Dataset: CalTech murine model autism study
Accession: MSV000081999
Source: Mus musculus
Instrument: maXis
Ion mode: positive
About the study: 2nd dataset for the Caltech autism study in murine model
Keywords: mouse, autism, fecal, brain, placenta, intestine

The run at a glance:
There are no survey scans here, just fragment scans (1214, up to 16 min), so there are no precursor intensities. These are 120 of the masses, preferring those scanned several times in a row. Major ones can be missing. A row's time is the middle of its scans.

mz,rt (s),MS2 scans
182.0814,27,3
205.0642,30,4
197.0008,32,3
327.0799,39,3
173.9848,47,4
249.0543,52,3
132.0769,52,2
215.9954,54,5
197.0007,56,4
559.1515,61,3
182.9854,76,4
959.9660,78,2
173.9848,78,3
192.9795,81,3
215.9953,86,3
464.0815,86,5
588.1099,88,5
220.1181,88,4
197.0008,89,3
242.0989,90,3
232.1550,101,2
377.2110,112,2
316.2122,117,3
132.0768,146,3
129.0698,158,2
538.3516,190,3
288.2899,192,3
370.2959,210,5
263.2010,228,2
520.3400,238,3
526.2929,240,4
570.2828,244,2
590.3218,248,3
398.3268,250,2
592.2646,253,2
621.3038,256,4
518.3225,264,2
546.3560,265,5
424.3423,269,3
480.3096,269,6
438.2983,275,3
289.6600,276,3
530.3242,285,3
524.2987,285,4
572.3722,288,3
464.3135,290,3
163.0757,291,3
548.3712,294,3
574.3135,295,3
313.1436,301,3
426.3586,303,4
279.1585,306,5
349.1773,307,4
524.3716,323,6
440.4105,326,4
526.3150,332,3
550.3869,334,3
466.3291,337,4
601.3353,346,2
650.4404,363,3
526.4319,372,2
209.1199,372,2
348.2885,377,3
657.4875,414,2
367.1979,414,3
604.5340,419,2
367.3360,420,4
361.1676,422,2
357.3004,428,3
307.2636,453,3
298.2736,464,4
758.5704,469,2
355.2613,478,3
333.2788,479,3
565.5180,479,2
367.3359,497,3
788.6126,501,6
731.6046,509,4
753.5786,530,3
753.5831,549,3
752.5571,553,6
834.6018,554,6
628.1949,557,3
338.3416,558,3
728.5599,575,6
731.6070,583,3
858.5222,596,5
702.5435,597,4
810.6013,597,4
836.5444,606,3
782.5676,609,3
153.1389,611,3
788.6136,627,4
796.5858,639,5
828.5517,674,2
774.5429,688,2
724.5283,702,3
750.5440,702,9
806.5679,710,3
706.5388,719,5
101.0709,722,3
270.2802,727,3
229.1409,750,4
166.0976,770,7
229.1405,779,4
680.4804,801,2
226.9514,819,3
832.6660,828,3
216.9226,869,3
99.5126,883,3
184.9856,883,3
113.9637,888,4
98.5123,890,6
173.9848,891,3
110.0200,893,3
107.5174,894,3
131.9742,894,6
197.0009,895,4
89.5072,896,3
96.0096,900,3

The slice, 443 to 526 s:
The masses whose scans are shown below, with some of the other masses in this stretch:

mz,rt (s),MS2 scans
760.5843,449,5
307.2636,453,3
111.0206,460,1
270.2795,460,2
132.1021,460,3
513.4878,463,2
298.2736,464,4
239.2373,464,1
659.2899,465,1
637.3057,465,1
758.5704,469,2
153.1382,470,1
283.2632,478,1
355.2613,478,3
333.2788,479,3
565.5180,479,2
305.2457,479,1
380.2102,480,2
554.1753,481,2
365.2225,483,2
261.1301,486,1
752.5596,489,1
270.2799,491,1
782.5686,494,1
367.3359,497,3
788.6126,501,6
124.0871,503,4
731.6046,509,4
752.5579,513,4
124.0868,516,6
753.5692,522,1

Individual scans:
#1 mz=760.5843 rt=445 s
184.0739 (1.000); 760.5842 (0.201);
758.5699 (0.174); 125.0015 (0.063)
PC 34:1, C42H82NO8P, [M+H]+; phosphatidylcholine by its class-specific fragments. Sum composition; the individual chains are not resolved.
Annotated peaks: 184.0739 = C5H15NO4P+ | 760.5842 = C42H83NO8P+ (precursor)

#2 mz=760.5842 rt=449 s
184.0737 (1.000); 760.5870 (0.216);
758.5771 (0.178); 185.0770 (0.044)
Level 3: PC 34:1 | C42H82NO8P | [M+H]+. Sum composition; the individual chains are not resolved.
Annotated peaks: 184.0737 = C5H15NO4P+ | 760.5870 = C42H83NO8P+ (precursor)

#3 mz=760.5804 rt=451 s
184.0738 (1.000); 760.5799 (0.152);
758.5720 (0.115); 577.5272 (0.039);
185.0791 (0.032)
Likely formula C42H82NO8P ([M+H]+, ion C42H83NO8P+). Likely class: Glycerophospholipids.
Annotated peaks: 184.0738 = C5H15NO4P+ | 760.5799 = C42H83NO8P+ (precursor)

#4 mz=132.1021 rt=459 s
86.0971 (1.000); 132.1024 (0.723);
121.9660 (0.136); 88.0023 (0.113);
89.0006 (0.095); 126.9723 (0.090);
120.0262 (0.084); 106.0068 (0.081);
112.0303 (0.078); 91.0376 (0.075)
Likely formula C6H13NO2 ([M+H]+, ion C6H14NO2+). Likely class: Carboxylic acids and derivatives.
Candidates for C6H13NO2 [M+H]+, with the chance of each: Isoleucine, CCC(C)C(N)C(=O)O: 0.16 | Leucine, CC(C)CC(N)C(=O)O: 0.05 | not listed: 0.79
Annotated peaks: 86.0971 = C5H12N+ (loss of CH2O2) | 132.1024 = C6H14NO2+ (precursor)

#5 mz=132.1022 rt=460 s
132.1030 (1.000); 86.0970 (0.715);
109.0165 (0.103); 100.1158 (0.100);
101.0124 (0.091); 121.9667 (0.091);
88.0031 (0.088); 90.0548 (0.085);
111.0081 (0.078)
Likely formula C6H13NO2 ([M+H]+, ion C6H14NO2+). Likely class: Carboxylic acids and derivatives.
Candidates for C6H13NO2 [M+H]+, with the chance of each: Isoleucine, CCC(C)C(N)C(=O)O: 0.18 | Leucine, CC(C)CC(N)C(=O)O: 0.06 | 2-(propylamino)propanoic acid, CCCNC(C)C(=O)O: 0.03 | not listed: 0.73
Annotated peaks: 86.0970 = C5H12N+ (loss of CH2O2) | 90.0548 = C3H8NO2+ (loss of C3H6) | 132.1030 = C6H14NO2+ (precursor)

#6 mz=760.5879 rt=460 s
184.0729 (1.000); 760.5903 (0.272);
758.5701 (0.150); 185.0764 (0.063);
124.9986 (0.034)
PC 34:1, C42H82NO8P, [M+H]+; phosphatidylcholine by its class-specific fragments.
Annotated peaks: 184.0729 = C5H15NO4P+ | 760.5903 = C42H83NO8P+ (precursor)

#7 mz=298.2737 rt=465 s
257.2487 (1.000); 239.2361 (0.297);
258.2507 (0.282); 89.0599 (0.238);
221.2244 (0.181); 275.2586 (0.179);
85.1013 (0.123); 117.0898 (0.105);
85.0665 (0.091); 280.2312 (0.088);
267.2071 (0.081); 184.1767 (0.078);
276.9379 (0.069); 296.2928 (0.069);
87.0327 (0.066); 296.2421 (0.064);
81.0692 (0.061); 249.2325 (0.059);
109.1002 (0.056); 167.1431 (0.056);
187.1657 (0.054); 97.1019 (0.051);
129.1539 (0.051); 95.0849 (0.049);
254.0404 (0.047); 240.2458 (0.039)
The ion is C18H36NO2+.
Annotated peaks: 81.0692 = C6H9+ | 85.1013 = C6H13+ | 95.0849 = C7H11+ | 97.1019 = C7H13+ | 167.1431 = C11H19O+ (loss of C7H17NO) | 257.2487 = C16H33O2+ (loss of C2H3N)

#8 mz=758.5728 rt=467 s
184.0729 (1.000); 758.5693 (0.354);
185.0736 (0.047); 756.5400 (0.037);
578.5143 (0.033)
Fragments are those of a phosphatidylcholine. Mass fits PC 34:2, C42H80NO8P, as [M+H]+. Only the total of carbons and double bonds is known.
Annotated peaks: 184.0729 = C5H15NO4P+ | 758.5693 = C42H81NO8P+ (precursor)

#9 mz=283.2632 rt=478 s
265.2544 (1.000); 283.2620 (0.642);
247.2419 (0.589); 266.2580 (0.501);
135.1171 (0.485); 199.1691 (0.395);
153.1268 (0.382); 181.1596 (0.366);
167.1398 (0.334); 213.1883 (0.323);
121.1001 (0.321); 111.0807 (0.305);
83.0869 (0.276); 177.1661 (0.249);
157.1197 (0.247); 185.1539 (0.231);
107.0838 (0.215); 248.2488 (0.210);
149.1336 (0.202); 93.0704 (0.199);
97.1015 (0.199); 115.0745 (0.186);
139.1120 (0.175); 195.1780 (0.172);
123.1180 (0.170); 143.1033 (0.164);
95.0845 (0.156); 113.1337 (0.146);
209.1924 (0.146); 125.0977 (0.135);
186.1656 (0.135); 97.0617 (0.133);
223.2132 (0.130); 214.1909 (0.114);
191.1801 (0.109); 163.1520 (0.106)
The ion is C18H35O2+.
Annotated peaks: 93.0704 = C7H9+ | 97.1015 = C7H13+ (loss of C11H22O2) | 111.0807 = C7H11O+ (loss of C11H24O) | 113.1337 = C8H17+ (loss of C10H18O2) | 123.1180 = C9H15+ (loss of C9H20O2) | 135.1171 = C10H15+ | 139.1120 = C9H15O+ (loss of C9H20O) | 149.1336 = C11H17+ | 153.1268 = C10H17O+ (loss of C8H18O) | 181.1596 = C12H21O+ (loss of C6H14O) | 185.1539 = C11H21O2+ (loss of C7H14) | 199.1691 = C12H23O2+ (loss of C6H12) | 247.2419 = C18H31+ (loss of 2 H2O) | 265.2544 = C18H33O+ (loss of H2O) | 283.2620 = C18H35O2+ (precursor)

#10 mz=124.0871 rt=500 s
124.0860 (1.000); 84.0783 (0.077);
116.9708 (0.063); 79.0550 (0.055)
Ion formula probably C6H10N3+.

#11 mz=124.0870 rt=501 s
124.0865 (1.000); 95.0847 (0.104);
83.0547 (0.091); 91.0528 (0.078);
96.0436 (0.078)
Ion formula probably C6H10N3+.

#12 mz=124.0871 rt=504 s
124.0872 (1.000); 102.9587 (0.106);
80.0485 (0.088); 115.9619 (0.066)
Ion formula probably C6H10N3+.

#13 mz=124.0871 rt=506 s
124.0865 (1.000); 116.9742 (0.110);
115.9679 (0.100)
The ion is C6H10N3+. A better scan would help confirm this.

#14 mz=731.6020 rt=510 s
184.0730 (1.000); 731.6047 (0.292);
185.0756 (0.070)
The ion is C41H84N2O6P+. Likely class: Sphingolipids. A better scan would help confirm this.
Annotated peaks: 184.0730 = C5H15NO4P+ | 731.6047 = C41H84N2O6P+ (precursor)

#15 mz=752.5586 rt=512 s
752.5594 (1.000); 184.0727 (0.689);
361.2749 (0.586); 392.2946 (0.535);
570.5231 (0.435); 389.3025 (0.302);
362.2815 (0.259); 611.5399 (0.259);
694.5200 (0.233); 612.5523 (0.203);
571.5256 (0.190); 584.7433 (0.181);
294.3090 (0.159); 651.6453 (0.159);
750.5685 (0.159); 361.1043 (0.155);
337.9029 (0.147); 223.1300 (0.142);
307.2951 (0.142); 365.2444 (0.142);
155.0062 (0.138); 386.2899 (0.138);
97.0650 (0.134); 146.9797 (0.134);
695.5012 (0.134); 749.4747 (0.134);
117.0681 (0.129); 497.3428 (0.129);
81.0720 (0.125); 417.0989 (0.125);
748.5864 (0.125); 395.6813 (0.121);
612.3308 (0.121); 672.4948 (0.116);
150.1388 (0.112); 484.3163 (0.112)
Ion formula probably C43H79NO7P+.

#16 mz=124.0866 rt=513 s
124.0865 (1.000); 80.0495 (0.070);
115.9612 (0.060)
Likely formula C6H9N3 ([M+H]+, ion C6H10N3+).
Candidates for C6H9N3 [M+H]+, with the chance of each: benzene-1,3,5-triamine, Nc1cc(N)cc(N)c1: 0.14 | benzene-1,2,4-triamine, Nc1ccc(N)c(N)c1: 0.06 | benzene-1,2,3-triamine, Nc1cccc(N)c1N: 0.04 | not listed: 0.76
Annotated peaks: 80.0495 = C5H6N+ (loss of CH4N2) | 124.0865 = C6H10N3+ (precursor)

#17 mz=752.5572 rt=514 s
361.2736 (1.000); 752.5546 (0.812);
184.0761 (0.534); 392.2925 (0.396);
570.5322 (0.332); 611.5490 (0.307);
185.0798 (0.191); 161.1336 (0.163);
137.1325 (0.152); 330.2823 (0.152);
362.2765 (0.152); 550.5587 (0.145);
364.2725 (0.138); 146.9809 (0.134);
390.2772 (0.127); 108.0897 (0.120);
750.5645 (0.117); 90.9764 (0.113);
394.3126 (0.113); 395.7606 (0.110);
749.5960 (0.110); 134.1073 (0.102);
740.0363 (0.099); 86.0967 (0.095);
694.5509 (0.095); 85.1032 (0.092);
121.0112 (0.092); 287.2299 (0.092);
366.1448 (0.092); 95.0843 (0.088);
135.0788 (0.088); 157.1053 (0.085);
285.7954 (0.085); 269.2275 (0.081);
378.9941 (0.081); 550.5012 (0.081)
Fragments with one fitting formula: 161.1336 C12H17+, 137.1325 C10H17+, 86.0967 C5H12N+.

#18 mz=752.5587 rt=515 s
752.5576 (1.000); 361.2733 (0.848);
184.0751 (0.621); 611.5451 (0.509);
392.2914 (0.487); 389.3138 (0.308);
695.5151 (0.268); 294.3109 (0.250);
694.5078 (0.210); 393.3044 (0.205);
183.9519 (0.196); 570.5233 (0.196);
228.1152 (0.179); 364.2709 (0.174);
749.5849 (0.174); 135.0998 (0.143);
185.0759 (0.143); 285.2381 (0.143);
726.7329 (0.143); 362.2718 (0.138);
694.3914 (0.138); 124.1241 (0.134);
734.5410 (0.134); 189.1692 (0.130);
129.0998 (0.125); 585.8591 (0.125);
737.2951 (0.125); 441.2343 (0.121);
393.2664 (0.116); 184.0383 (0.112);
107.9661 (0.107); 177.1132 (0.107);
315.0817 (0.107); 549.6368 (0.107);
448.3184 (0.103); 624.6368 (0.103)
The ion is C43H79NO7P+.

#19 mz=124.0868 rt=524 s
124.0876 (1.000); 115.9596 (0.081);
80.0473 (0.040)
The ion is C6H10N3+. A better scan would help confirm this.

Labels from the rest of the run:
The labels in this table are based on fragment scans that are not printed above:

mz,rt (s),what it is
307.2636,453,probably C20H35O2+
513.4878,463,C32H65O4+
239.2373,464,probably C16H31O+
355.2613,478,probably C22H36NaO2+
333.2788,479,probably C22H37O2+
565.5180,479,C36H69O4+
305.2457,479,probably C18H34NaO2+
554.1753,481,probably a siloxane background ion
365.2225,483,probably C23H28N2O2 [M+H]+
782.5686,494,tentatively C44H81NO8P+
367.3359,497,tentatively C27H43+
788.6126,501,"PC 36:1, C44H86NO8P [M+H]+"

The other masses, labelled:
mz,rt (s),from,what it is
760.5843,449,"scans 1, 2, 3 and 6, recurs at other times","PC 34:1, C42H82NO8P [M+H]+ (perhaps background, or a peak's tail)"
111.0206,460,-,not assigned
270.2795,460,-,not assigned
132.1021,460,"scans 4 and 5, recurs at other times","probably C6H13NO2 [M+H]+ (perhaps background, or a peak's tail)"
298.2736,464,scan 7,C18H36NO2+
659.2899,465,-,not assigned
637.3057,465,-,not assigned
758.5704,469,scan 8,"PC 34:2, C42H80NO8P [M+H]+"
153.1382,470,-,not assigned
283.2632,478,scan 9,C18H35O2+
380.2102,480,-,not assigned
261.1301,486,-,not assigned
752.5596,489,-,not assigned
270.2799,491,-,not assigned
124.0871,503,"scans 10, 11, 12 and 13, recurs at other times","tentatively C6H10N3+ (perhaps background, or a peak's tail)"
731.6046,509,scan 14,probably C41H84N2O6P+
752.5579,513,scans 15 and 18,tentatively C43H79NO7P+
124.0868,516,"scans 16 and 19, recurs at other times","probably C6H9N3 [M+H]+ (perhaps background, or a peak's tail)"
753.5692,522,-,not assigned